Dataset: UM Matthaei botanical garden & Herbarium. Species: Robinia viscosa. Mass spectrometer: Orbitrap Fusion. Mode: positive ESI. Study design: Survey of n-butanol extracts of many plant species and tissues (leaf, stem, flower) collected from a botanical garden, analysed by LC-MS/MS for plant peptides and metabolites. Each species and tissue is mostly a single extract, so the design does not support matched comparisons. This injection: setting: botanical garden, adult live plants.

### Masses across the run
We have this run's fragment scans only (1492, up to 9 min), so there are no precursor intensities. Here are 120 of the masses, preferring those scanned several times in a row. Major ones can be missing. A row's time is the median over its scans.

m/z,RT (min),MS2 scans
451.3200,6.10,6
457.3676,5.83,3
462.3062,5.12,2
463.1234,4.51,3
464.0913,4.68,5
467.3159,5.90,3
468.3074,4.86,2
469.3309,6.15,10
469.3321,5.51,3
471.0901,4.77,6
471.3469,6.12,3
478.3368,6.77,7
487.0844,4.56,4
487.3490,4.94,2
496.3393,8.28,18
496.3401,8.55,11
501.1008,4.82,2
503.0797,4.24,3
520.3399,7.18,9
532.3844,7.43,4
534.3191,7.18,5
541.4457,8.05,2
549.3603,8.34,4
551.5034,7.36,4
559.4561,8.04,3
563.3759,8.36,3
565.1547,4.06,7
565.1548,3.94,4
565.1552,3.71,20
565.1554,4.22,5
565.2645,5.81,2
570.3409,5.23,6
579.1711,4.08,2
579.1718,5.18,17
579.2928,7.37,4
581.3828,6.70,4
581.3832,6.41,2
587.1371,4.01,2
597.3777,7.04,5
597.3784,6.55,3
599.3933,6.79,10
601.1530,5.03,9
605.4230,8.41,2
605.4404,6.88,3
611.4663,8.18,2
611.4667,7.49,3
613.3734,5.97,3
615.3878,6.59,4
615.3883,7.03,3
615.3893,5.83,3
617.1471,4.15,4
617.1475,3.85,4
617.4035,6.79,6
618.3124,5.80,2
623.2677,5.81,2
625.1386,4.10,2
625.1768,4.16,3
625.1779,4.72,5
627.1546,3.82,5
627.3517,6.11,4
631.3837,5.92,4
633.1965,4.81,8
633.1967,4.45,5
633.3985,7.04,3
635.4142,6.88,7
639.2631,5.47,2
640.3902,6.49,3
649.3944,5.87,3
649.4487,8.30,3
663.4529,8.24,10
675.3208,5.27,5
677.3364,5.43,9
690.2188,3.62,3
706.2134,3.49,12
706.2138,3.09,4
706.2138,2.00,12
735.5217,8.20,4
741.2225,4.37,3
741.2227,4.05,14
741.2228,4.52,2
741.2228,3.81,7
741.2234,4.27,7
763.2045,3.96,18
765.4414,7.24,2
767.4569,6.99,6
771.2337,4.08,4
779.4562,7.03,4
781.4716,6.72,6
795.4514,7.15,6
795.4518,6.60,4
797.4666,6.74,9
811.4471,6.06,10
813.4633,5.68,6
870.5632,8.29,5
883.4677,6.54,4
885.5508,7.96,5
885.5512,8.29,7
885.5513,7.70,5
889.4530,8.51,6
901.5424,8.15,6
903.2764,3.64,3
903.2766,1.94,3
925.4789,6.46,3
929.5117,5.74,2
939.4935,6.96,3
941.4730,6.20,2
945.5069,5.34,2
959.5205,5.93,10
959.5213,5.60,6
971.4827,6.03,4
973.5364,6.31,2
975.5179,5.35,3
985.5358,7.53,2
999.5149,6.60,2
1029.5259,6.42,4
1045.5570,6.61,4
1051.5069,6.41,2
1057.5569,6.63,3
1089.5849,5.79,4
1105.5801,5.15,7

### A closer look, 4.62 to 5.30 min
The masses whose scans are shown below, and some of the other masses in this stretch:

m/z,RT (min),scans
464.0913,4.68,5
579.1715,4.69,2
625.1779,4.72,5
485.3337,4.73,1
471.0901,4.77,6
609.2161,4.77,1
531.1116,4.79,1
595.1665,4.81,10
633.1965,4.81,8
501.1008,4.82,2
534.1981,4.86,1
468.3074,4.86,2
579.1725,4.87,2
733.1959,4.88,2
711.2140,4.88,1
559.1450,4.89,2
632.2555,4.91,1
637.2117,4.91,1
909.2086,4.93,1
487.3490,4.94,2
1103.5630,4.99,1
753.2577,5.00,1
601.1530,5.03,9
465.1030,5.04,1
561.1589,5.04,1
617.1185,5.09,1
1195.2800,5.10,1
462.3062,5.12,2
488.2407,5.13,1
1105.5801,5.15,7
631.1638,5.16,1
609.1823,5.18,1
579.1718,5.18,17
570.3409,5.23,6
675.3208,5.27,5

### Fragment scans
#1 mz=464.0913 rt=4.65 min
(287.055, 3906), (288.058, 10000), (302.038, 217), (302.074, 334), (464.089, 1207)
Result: Candidate ion formulas, none certain: C23H18N3O6S+, score 0.27. Mass differences fit C6H8O6 to 288.058.

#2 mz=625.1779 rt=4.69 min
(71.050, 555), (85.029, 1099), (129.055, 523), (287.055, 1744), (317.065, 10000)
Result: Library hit: isorhamnetin-3-O-rutinoside; C28H32O16; [M+H]+; COc1cc(-c2oc3cc(O)cc(O)c3c(=O)c2OC2OC(COC3OC(C)C(O)C(O)C3O)C(O)C(O)C2O)ccc1O. Alternative with the same formula: Isorhamnetin 3-O-neohesperidoside (COc1cc(-c2oc3cc(O)cc(O)c3c(=O)c2OC2OC(CO)C(O)C(O)C2OC2OC(C)C(O)C(O)C2O)ccc1O).
Peak assignments:
  317.065 C16H13O7+
  129.055 C6H9O3+
  85.029 C4H5O2+
  71.050 C4H7O+

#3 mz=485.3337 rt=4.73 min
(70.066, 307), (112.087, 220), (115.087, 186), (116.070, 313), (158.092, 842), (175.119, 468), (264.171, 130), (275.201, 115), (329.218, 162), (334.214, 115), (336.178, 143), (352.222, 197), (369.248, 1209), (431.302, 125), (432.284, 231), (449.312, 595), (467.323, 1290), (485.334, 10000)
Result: Likely formula C24H44N4O6 ([M+H]+, ion C24H45N4O6+). (p = 0.96). Class: Carboxylic acids and derivatives.
Peak assignments:
  485.334 precursor
  467.323 C24H43N4O5+ loss of H2O
  449.312 C24H41N4O4+ loss of 2 H2O
  432.284 C24H38N3O4+ loss of 2 H2O + NH3
  431.302 C24H39N4O3+ loss of 3 H2O
  369.248 C18H33N4O4+
  352.222 C18H30N3O4+
  329.218 C15H29N4O4+
  275.201 C18H27O2+
  264.171 C14H22N3O2+
  175.119 C6H15N4O2+
  158.092 C6H12N3O2+
  116.070 C5H10NO2+
  115.087 C5H11N2O+
  112.087 C5H10N3+
  70.066 C4H8N+

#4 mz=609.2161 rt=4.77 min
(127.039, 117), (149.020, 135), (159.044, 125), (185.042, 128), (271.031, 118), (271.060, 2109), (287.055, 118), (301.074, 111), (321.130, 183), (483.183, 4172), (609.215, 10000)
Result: Best ion formula, uncertain: C27H38NaO14+. (p = 0.73).
Peak assignments:
  609.215 precursor
  483.183 C21H32NaO11+
  321.130 C15H22NaO6+
  271.060 C15H11O5+

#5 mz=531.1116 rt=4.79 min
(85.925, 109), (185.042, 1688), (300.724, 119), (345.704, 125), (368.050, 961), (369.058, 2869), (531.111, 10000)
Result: [M+Na]+ of C23H24O13; probably Syringetin-3-O-glucoside, COc1cc(-c2oc3cc(O)cc(O)c3c(=O)c2OC2OC(CO)C(O)C(O)C2O)cc(OC)c1O or a near isomer. (p = 0.83). Class: Flavonoids.
Peak assignments:
  531.111 precursor
  369.058 C17H14NaO8+
  368.050 C17H13NaO8+•
  185.042 C6H10NaO5+
Candidates for C23H24O13 [M+Na]+, with the chance of each:
  Syringetin-3-O-glucoside, COc1cc(-c2oc3cc(O)cc(O)c3c(=O)c2OC2OC(CO)C(O)C(O)C2O)cc(OC)c1O, p=8%
  eupatolitin 3-glucoside, COc1cc2oc(-c3ccc(O)c(O)c3)c(OC3OC(CO)C(O)C(O)C3O)c(=O)c2c(O)c1OC, p=4%
  something else, p=88%

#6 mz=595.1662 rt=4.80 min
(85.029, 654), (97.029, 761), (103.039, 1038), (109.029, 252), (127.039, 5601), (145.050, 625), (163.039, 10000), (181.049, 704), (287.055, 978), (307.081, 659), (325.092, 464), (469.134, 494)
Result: Composition C27H31O15+; not identified further. (p = 1.00).
Peak assignments:
  469.134 C21H25O12+
  325.092 C15H17O8+
  307.081 C15H15O7+
  287.055 C15H11O6+
  181.049 C9H9O4+
  163.039 C9H7O3+
  145.050 C6H9O4+
  127.039 C6H7O3+
  103.039 C4H7O3+
  97.029 C5H5O2+
  85.029 C4H5O2+

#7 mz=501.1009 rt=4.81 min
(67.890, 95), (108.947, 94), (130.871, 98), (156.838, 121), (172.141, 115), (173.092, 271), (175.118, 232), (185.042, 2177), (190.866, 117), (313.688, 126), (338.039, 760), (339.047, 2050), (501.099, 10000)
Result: Tentatively Isorhamnetin-3-O-glucoside, COc1cc(-c2oc3cc(O)cc(O)c3c(=O)c2OC2OC(CO)C(O)C(O)C2O)ccc1O or a related isomer (C22H22O12, [M+Na]+). (p = 0.63).
Peak assignments:
  501.099 precursor
  339.047 C16H12NaO7+
  338.039 C16H11NaO7+•
  185.042 C6H10NaO5+

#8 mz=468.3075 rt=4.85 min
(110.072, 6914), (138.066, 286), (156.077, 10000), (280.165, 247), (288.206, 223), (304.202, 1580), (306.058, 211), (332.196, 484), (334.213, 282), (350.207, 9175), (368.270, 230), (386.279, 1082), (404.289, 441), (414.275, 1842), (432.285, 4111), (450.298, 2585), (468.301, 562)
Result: Likely formula C24H41N3O6 ([M+H]+, ion C24H42N3O6+). (p = 0.82).
Peak assignments:
  450.298 C24H40N3O5+ loss of H2O
  432.285 C24H38N3O4+ loss of 2 H2O
  414.275 C24H36N3O3+ loss of 3 H2O
  404.289 C23H38N3O3+ loss of CH2O2 + H2O
  386.279 C23H36N3O2+
  350.207 C18H28N3O4+
  304.202 C17H26N3O2+
  156.077 C6H10N3O2+
  110.072 C5H8N3+

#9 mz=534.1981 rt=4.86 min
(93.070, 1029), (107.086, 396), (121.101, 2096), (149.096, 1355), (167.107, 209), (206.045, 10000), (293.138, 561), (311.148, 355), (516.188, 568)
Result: Best ion formula, uncertain: C26H32NO11+. (p = 0.89). Class: Saccharolipids.
Peak assignments:
  516.188 C26H30NO10+ loss of H2O
  293.138 C16H21O5+
  206.045 C10H8NO4+
  149.096 C10H13O+
  121.101 C9H13+
  93.070 C7H9+

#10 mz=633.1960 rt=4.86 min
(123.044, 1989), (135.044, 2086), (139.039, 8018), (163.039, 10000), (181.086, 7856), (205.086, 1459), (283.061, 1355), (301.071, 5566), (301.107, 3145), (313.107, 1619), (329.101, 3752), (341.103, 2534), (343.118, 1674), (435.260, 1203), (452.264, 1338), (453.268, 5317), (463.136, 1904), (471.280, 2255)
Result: Likely formula C34H32O12 ([M+H]+, ion C34H33O12+). (p = 0.94).
Peak assignments:
  343.118 C19H19O6+
  341.103 C19H17O6+
  329.101 C18H17O6+
  313.107 C18H17O5+
  301.107 C17H17O5+
  301.071 C16H13O6+
  283.061 C16H11O5+
  205.086 C12H13O3+
  181.086 C10H13O3+
  163.039 C9H7O3+
  139.039 C7H7O3+
  135.044 C8H7O2+
  123.044 C7H7O2+

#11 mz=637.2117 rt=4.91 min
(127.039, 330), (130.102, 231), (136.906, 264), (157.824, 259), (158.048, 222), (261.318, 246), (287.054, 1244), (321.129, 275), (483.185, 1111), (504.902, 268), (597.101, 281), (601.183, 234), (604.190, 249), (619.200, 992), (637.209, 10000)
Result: Composition C30H37O15+; not identified further. A better scan would help confirm this. (p = 0.91).
Peak assignments:
  637.209 precursor
  619.200 C30H35O14+ loss of H2O
  483.185 C23H31O11+
  321.129 C24H17O+
  287.054 C15H11O6+
  127.039 C6H7O3+

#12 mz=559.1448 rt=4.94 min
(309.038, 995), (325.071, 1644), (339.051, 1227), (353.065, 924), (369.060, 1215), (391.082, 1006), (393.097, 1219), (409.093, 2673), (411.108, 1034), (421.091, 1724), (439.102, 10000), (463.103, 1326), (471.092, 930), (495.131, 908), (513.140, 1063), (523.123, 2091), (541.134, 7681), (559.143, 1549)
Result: Best ion formula, uncertain: C27H27O13+. (p = 0.81).
Peak assignments:
  559.143 precursor
  541.134 C27H25O12+ loss of H2O
  523.123 C27H23O11+ loss of 2 H2O
  513.140 C26H25O11+ loss of CH2O2
  495.131 C26H23O10+ loss of CH2O2 + H2O
  471.092 C23H19O11+ loss of C4H8O2
  463.103 C25H19O9+
  439.102 C23H19O9+
  421.091 C23H17O8+
  411.108 C22H19O8+
  409.093 C22H17O8+
  393.097 C22H17O7+
  391.082 C22H15O7+
  369.060 C19H13O8+
  353.065 C19H13O7+
  339.051 C18H11O7+
  325.071 C18H13O6+

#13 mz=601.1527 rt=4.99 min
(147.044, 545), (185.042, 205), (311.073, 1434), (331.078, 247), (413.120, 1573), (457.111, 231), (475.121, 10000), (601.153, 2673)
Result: Tentatively Cc1occc(=O)c1OC1OC(COC(=O)CC(C)(O)CC(=O)O)C(OC(=O)C=Cc2ccc(O)cc2)C(O)C1O or a related isomer (C27H30O14, [M+Na]+). (p = 0.52).
Peak assignments:
  601.153 precursor
  475.121 C21H24NaO11+
  413.120 C20H22NaO8+
  311.073 C12H16NaO8+
  147.044 C9H7O2+
Candidates for C27H30O14 [M+Na]+, with the chance of each:
  Cc1occc(=O)c1OC1OC(COC(=O)CC(C)(O)CC(=O)O)C(OC(=O)C=Cc2ccc(O)cc2)C(O)C1O, p=23%
  Cc1occc(=O)c1OC1OC(COC(=O)CC(C)(O)CC(=O)O)C(O)C(OC(=O)C=Cc2ccc(O)cc2)C1O, p=21%
  Cc1occc(=O)c1OC1OC(COC(=O)CC(C)(O)CC(=O)O)C(O)C(O)C1OC(=O)C=Cc1ccc(O)cc1, p=17%
  something else, p=39%

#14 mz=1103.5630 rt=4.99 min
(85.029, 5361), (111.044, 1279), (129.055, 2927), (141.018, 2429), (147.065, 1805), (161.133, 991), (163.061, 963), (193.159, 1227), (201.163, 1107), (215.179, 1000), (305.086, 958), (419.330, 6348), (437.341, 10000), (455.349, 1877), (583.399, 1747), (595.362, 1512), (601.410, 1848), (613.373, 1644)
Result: Tentatively CC1OC(OC2C(OC3C(OC4CCC5(C)C(CCC6(C)C5CC=C5C7CC(C)(C)CC(OC8OC(C)C(O)C(O)C8O)C7(C)CC(=O)C56C)C4(C)CO)OC(C(=O)O)C(O)C3O)OC(CO)C(O)C2O)C(O)C(O)C1O or a related isomer (C54H86O23, [M+H]+). (p = 0.51).
Peak assignments:
  613.373 C36H53O8+
  437.341 C30H45O2+
  419.330 C30H43O+
  305.086 C12H17O9+
  215.179 C16H23+
  201.163 C15H21+
  193.159 C13H21O+
  163.061 C6H11O5+
  161.133 C12H17+
  147.065 C6H11O4+
  141.018 C6H5O4+
  129.055 C6H9O3+
  111.044 C6H7O2+
  85.029 C4H5O2+
Candidates for C54H86O23 [M+H]+, with the chance of each:
  CC1OC(OC2C(OC3C(OC4CCC5(C)C(CCC6(C)C5CC=C5C7CC(C)(C)CC(OC8OC(C)C(O)C(O)C8O)C7(C)CC(=O)C56C)C4(C)CO)OC(C(=O)O)C(O)C3O)OC(CO)C(O)C2O)C(O)C(O)C1O, p=41%
  CC1OC(OC(=O)C23CCC(C)(C)CC2C2=CCC4C5(C)CCC(OC6OC(C(=O)O)C(O)C(OC7OC(C)C(O)C(O)C7O)C6OC6OC(CO)C(O)C(O)C6O)C(C)(C)C5CCC4(C)C2(C)CC3O)C(O)C(O)C1O, p=10%
  CC1OC(OC2C(OC3C(OC4CCC5(C)C(CCC6(C)C5CC=C5C7CC(C)(C)C(OC8OC(C)C(O)C(O)C8O)CC7(C)CCC56C)C4(C)CO)OC(C(=O)O)C(O)C3O)OC(C(=O)O)C(O)C2O)C(O)C(O)C1O, p=8%
  Cyaonoside A, CC1OC(OC2C(O)C(C(=O)O)OC(OC3CCC4(C)C(CCC5(C)C4CC=C4C6CC(C)(C)CCC6(C(=O)OC6OC(CO)C(O)C(O)C6O)CCC45C)C3(C)C)C2OC2OC(CO)C(O)C(O)C2O)C(O)C(O)C1O, p=4%
  CC1OC(OC2C(OC3C(OC4CCC5(C)C(CCC6(C)C5CC=C5C7CC(C)(C)CCC7(C(=O)OC7OC(CO)C(O)C(O)C7O)CCC56C)C4(C)C)OC(C(=O)O)C(O)C3O)OC(CO)C(O)C2O)C(O)C(O)C1O, p=4%
  something else, p=33%

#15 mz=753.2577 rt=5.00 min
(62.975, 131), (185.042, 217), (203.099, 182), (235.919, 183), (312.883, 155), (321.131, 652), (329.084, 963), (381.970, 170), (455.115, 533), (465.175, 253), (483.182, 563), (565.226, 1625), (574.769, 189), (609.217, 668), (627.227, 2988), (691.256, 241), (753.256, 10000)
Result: Best ion formula, uncertain: C33H46NaO18+. (p = 0.79).
Peak assignments:
  753.256 precursor
  691.256 C32H44NaO15+ loss of CH2O3
  483.182 C21H32NaO11+
  455.115 C18H24NaO12+
  329.084 C12H18NaO9+
  321.131 C15H22NaO6+
  185.042 C6H10NaO5+

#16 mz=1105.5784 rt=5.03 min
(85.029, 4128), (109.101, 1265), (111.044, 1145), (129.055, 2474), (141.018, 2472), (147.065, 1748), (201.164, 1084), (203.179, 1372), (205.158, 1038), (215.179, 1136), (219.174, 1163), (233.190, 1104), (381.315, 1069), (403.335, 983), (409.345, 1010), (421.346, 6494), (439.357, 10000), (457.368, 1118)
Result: Tentatively CC1OC(OC2C(OC3C(OC4CCC5(C)C(CCC6(C)C5CC=C5C7CC(C)(CO)CC(OC8OC(C)C(O)C(O)C8O)C7(C)CCC56C)C4(C)CO)OC(C(=O)O)C(O)C3O)OC(CO)C(O)C2O)C(O)C(O)C1O or a related isomer (C54H88O23, [M+H]+). (p = 0.52).
Peak assignments:
  457.368 C30H49O3+
  439.357 C30H47O2+
  421.346 C30H45O+
  409.345 C29H45O+
  403.335 C30H43+
  381.315 C27H41O+
  233.190 C16H25O+
  219.174 C15H23O+
  215.179 C16H23+
  205.158 C14H21O+
  203.179 C15H23+
  201.164 C15H21+
  147.065 C6H11O4+
  141.018 C6H5O4+
  129.055 C6H9O3+
  111.044 C6H7O2+
  109.101 C8H13+
  85.029 C4H5O2+

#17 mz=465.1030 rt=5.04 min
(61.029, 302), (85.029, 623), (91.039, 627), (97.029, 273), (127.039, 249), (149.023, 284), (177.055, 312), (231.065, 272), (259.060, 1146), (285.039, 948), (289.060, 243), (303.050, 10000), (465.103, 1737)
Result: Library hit: Hyperoside; C21H20O12; [M+H]+; O=c1c(OC2OC(CO)C(O)C(O)C2O)c(-c2ccc(O)c(O)c2)oc2cc(O)cc(O)c12. The spectrum does not separate it from Isoquercitroside (O=c1c(OC2OC(C(O)CO)C(O)C2O)c(-c2ccc(O)c(O)c2)oc2cc(O)cc(O)c12).
Peak assignments:
  465.103 precursor
  303.050 C15H11O7+
  127.039 C6H7O3+
  97.029 C5H5O2+
  91.039 C3H7O3+
  85.029 C4H5O2+
  61.029 C2H5O2+

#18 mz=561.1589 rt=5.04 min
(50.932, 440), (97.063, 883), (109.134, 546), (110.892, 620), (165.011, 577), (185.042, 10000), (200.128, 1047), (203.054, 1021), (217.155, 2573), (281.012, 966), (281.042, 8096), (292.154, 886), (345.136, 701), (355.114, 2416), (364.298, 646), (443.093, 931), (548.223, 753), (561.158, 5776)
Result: Best ion formula, uncertain: C27H29O13+. A better scan would help confirm this. Some main peaks are unassigned, so the spectrum may be mixed.

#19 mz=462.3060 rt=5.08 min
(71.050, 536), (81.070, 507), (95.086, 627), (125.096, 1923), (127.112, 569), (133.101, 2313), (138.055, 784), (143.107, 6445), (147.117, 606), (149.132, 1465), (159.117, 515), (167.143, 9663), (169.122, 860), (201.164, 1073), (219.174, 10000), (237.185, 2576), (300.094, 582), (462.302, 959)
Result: Likely formula C23H40O8 ([M+NH4]+, ion C23H44NO8+). (p = 0.80).
Peak assignments:
  462.302 precursor
  237.185 C15H25O2+
  219.174 C15H23O+
  201.164 C15H21+
  169.122 C10H17O2+
  167.143 C11H19O+
  159.117 C12H15+
  149.132 C11H17+
  147.117 C11H15+
  143.107 C8H15O2+
  133.101 C10H13+
  127.112 C8H15O+
  125.096 C8H13O+
  95.086 C7H11+
  81.070 C6H9+
  71.050 C4H7O+

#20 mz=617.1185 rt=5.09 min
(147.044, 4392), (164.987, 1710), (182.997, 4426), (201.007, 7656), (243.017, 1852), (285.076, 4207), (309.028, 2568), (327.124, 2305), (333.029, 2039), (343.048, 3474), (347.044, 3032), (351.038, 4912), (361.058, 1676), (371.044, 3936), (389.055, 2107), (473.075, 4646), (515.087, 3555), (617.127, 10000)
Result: Unassigned.

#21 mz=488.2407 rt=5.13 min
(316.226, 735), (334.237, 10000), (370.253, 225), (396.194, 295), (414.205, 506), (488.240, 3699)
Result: Candidate ion formulas, none certain: C30H34NO5+, score 0.46; C28H35NNaO5+, score 0.28.

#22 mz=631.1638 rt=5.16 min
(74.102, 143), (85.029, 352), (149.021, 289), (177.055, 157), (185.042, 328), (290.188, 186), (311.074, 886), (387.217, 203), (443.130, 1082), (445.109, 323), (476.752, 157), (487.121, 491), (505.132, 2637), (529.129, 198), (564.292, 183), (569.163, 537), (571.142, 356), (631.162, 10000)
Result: Likely formula C28H32O15 ([M+Na]+, ion C28H32NaO15+). (p = 0.98).
Peak assignments:
  631.162 precursor
  571.142 C26H28NaO13+ loss of C2H4O2
  569.163 C27H30NaO12+ loss of CH2O3
  529.129 C24H26NaO12+
  487.121 C22H24NaO11+
  445.109 C20H22NaO10+
  443.130 C21H24NaO9+
  311.074 C12H16NaO8+
  185.042 C6H10NaO5+
  177.055 C10H9O3+
  149.021 C6H6NaO3+
  85.029 C4H5O2+
Candidates for C28H32O15 [M+Na]+, with the chance of each:
  COc1cc(C2CC(=O)c3c(O)cc(O)cc3O2)ccc1OC1OC(COC(=O)CC(C)(O)CC(=O)O)C(O)C(O)C1O, p=25%
  something else, p=75%

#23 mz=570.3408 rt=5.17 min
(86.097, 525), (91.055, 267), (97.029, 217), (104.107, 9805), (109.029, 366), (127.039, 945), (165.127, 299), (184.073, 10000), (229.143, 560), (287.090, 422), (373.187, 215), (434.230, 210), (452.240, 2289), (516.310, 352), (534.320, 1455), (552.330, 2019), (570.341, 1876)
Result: A weak lead: LPC 18:1;O3, C26H52NO10P, [M+H]+. (p = 0.93).
Peak assignments:
  570.341 precursor
  552.330 C26H51NO9P+ loss of H2O
  534.320 C26H49NO8P+ loss of 2 H2O
  452.240 C20H39NO8P+
  229.143 C12H21O4+
  184.073 C5H15NO4P+
  127.039 C6H7O3+
  104.107 C5H14NO+
  86.097 C5H12N+

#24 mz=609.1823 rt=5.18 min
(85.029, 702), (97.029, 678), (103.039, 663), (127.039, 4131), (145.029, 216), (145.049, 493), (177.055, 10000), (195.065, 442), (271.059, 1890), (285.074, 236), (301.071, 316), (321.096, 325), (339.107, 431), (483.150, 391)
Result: Appears at about the same time as scan 22, and together they fit one molecule, C28H32O15, as [M+Na]+ there and [M+H]+ here. That would make the ion C28H33O15+.
Peak assignments:
  339.107 C16H19O8+
  271.059 C15H11O5+
  195.065 C10H11O4+
  177.055 C10H9O3+
  145.049 C6H9O4+
  127.039 C6H7O3+
  103.039 C4H7O3+
  97.029 C5H5O2+
  85.029 C4H5O2+

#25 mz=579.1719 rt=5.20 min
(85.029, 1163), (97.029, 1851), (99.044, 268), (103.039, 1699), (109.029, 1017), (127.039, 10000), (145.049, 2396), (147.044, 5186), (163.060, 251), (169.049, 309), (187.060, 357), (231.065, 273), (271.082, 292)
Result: Tentatively Cc1occc(=O)c1OC1OC(COC(=O)CC(C)(O)CC(=O)O)C(O)C(OC(=O)C=Cc2ccc(O)cc2)C1O or a related isomer (C27H30O14, [M+H]+). (p = 0.52). Class: Saccharolipids.
Peak assignments:
  147.044 C9H7O2+
  145.049 C6H9O4+
  127.039 C6H7O3+
  109.029 C6H5O2+
  103.039 C4H7O3+
  97.029 C5H5O2+
  85.029 C4H5O2+
Candidates for C27H30O14 [M+H]+, with the chance of each:
  Cc1occc(=O)c1OC1OC(COC(=O)CC(C)(O)CC(=O)O)C(O)C(OC(=O)C=Cc2ccc(O)cc2)C1O, p=27%
  Cc1occc(=O)c1OC1OC(COC(=O)CC(C)(O)CC(=O)O)C(OC(=O)C=Cc2ccc(O)cc2)C(O)C1O, p=14%
  Cc1occc(=O)c1OC1OC(COC(=O)CC(C)(O)CC(=O)O)C(O)C(O)C1OC(=O)C=Cc1ccc(O)cc1, p=13%
  something else, p=46%

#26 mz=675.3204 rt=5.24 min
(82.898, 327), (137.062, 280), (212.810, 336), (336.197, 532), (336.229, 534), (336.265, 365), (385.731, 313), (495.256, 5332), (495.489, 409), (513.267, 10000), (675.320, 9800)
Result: Best ion formula, uncertain: C32H51O15+. A better scan would help confirm this.

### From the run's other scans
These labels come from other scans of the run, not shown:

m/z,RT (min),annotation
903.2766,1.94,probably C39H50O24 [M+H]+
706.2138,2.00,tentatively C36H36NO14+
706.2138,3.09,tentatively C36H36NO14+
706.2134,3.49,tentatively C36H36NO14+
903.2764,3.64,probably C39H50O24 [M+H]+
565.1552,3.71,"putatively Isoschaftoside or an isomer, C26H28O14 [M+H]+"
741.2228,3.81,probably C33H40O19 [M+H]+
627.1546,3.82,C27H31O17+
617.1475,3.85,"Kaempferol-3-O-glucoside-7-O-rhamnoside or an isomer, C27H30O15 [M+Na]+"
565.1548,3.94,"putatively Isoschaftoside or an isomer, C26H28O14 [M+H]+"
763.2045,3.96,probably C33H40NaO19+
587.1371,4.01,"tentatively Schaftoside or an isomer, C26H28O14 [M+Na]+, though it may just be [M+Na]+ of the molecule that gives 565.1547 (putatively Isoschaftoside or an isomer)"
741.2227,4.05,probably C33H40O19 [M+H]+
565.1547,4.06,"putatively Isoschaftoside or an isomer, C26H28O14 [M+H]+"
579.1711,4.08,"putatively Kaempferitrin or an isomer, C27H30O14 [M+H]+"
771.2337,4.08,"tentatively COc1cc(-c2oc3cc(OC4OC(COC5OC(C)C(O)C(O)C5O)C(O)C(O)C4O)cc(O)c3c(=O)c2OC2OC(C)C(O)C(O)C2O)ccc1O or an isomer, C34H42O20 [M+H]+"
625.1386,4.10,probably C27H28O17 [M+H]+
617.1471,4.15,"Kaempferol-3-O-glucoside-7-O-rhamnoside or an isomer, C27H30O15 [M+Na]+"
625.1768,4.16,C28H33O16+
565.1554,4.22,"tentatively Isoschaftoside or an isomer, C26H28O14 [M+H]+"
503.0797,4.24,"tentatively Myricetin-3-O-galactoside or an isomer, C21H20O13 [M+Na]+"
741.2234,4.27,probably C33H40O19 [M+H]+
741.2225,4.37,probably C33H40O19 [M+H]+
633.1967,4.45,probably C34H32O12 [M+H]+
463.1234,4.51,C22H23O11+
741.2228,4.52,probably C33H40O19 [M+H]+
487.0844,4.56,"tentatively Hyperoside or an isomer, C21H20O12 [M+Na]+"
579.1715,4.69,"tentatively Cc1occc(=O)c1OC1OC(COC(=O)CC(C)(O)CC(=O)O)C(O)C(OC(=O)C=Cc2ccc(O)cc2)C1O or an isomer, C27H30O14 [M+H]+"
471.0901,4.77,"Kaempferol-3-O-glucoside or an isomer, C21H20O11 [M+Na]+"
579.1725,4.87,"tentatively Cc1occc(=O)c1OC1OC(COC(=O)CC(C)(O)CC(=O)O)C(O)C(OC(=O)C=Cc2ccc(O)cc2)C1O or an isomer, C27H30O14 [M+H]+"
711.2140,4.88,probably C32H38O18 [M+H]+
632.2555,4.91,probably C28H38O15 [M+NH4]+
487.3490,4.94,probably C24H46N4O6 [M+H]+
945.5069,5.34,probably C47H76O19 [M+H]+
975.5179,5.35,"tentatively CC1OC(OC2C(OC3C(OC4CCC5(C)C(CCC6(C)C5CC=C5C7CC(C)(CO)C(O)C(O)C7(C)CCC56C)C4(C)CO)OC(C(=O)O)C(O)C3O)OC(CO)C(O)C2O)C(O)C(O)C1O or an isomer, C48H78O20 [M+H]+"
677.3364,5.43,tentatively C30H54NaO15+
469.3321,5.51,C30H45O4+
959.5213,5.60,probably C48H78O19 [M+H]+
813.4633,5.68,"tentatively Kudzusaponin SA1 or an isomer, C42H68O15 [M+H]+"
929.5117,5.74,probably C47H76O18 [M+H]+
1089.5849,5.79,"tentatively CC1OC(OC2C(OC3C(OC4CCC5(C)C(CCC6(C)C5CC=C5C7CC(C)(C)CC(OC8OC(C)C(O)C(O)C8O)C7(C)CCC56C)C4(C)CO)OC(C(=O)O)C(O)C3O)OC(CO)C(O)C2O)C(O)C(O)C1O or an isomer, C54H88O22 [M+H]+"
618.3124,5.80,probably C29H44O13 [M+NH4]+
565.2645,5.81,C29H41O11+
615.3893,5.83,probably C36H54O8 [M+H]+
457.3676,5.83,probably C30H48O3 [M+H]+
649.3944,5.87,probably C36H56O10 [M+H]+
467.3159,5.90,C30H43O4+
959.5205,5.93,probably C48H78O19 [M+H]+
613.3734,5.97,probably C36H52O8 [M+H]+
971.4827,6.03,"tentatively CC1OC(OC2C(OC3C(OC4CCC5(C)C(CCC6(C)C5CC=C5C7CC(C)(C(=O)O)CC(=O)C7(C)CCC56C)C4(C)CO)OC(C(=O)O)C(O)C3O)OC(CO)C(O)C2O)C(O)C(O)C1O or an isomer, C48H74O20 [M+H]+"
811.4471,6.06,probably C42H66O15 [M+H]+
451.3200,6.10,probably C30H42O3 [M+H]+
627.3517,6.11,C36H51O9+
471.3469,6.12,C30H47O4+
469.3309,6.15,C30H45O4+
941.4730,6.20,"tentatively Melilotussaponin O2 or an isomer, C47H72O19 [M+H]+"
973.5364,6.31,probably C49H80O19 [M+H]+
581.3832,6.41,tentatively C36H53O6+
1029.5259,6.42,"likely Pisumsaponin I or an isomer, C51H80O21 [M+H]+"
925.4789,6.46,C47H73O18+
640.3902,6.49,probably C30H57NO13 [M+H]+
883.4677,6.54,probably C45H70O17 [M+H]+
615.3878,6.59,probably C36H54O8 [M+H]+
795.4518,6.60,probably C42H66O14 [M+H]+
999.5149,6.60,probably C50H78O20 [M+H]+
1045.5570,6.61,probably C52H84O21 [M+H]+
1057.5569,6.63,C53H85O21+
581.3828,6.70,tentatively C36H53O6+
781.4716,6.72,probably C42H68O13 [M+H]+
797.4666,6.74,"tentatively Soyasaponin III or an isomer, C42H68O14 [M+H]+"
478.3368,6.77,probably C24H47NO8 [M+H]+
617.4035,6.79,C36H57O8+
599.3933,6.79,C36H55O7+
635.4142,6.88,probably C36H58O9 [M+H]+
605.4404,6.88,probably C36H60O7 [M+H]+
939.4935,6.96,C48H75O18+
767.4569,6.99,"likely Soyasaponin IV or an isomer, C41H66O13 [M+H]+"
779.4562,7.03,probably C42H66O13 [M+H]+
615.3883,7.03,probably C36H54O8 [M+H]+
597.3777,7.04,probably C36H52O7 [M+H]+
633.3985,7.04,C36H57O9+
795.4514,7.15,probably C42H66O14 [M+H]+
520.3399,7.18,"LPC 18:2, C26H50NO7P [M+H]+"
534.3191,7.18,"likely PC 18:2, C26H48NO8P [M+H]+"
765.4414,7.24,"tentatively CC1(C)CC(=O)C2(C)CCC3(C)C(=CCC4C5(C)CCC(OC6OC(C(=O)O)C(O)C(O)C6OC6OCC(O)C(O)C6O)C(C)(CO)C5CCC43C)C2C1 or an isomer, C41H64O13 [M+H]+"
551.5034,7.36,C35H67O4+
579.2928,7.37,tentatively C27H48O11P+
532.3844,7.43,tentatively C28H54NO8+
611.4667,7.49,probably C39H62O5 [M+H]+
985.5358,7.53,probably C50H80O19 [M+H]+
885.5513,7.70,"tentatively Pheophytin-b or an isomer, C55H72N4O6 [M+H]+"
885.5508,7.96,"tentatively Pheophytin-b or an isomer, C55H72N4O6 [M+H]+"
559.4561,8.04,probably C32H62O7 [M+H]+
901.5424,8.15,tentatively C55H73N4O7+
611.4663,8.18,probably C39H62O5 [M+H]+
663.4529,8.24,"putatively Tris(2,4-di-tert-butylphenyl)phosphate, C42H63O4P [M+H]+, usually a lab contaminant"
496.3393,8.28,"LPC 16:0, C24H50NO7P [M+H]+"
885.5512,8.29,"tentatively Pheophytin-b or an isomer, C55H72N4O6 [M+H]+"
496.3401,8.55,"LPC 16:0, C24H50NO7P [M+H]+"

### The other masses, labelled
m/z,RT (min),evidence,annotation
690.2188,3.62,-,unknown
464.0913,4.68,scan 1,unknown
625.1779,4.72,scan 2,"putatively isorhamnetin-3-O-rutinoside or an isomer, C28H32O16 [M+H]+"
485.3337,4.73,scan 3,probably C24H44N4O6 [M+H]+
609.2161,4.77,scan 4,tentatively C27H38NaO14+
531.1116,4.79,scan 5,"likely Syringetin-3-O-glucoside or an isomer, C23H24O13 [M+Na]+"
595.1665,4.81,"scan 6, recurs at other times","C27H31O15+ (perhaps background, or a peak's tail)"
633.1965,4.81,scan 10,probably C34H32O12 [M+H]+
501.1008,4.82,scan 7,"tentatively Isorhamnetin-3-O-glucoside or an isomer, C22H22O12 [M+Na]+"
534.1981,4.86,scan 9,tentatively C26H32NO11+
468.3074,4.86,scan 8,probably C24H41N3O6 [M+H]+
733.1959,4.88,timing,probably [M+Na]+ of the molecule that gives 711.2140 (C32H38O18)
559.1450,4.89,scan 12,tentatively C27H27O13+
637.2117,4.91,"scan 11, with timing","probably C30H37O15+, though it may just be [M+Na]+ of the molecule that gives 632.2555 (C28H38O15)"
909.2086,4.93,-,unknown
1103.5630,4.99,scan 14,"tentatively CC1OC(OC2C(OC3C(OC4CCC5(C)C(CCC6(C)C5CC=C5C7CC(C)(C)CC(OC8OC(C)C(O)C(O)C8O)C7(C)CC(=O)C56C)C4(C)CO)OC(C(=O)O)C(O)C3O)OC(CO)C(O)C2O)C(O)C(O)C1O or an isomer, C54H86O23 [M+H]+"
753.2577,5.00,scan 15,tentatively C33H46NaO18+
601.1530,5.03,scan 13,"tentatively Cc1occc(=O)c1OC1OC(COC(=O)CC(C)(O)CC(=O)O)C(OC(=O)C=Cc2ccc(O)cc2)C(O)C1O or an isomer, C27H30O14 [M+Na]+"
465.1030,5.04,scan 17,"putatively Hyperoside or an isomer, C21H20O12 [M+H]+"
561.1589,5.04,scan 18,tentatively C27H29O13+ (the spectrum may be mixed)
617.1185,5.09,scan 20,unknown
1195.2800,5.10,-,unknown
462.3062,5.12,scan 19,probably C23H40O8 [M+NH4]+
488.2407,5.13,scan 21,unknown
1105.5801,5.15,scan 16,"tentatively CC1OC(OC2C(OC3C(OC4CCC5(C)C(CCC6(C)C5CC=C5C7CC(C)(CO)CC(OC8OC(C)C(O)C(O)C8O)C7(C)CCC56C)C4(C)CO)OC(C(=O)O)C(O)C3O)OC(CO)C(O)C2O)C(O)C(O)C1O or an isomer, C54H88O23 [M+H]+"
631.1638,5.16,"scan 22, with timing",probably [M+Na]+ of the molecule that gives 609.1823 (C28H32O15)
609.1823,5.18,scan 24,probably C28H32O15 [M+H]+
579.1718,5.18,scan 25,"tentatively Cc1occc(=O)c1OC1OC(COC(=O)CC(C)(O)CC(=O)O)C(O)C(OC(=O)C=Cc2ccc(O)cc2)C1O or an isomer, C27H30O14 [M+H]+"
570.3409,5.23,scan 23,"tentatively LPC 18:1;O3, C26H52NO10P [M+H]+"
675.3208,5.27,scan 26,tentatively C32H51O15+
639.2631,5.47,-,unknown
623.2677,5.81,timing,probably [M+Na]+ of the molecule that gives 618.3124 (C29H44O13)
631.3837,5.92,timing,probably [M+H-H2O]+ of the molecule that gives 649.3944 (C36H56O10)
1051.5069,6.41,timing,probably [M+Na]+ of the molecule that gives 1029.5259 (likely Pisumsaponin I or an isomer)
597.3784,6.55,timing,probably [M+H-H2O]+ of the molecule that gives 615.3878 (C36H54O8)
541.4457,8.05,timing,probably [M+H-H2O]+ of the molecule that gives 559.4561 (C32H62O7)
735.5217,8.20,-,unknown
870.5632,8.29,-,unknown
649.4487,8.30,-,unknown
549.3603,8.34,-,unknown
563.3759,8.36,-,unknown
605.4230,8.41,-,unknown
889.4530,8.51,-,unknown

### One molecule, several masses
- At 4.88 min, 2 masses probably come from one molecule, C32H38O18: 711.2140 [M+H]+ and 733.1959 [M+Na]+.
- At 5.18 min, 2 masses probably come from one molecule, C28H32O15: 609.1823 [M+H]+ and 631.1638 [M+Na]+.
- At 5.80 min, 2 masses probably come from one molecule, C29H44O13: 618.3124 [M+NH4]+ and 623.2677 [M+Na]+.
- At 5.87 min, 2 masses probably come from one molecule, C36H56O10: 649.3944 [M+H]+ and 631.3837 [M+H-H2O]+.
- At 6.42 min, 2 masses probably come from one molecule, likely Pisumsaponin I or an isomer (C51H80O21): 1029.5259 [M+H]+ and 1051.5069 [M+Na]+.
- At 6.59 min, 2 masses probably come from one molecule, C36H54O8: 615.3878 [M+H]+ and 597.3784 [M+H-H2O]+.
- At 8.04 min, 2 masses probably come from one molecule, C32H62O7: 559.4561 [M+H]+ and 541.4457 [M+H-H2O]+.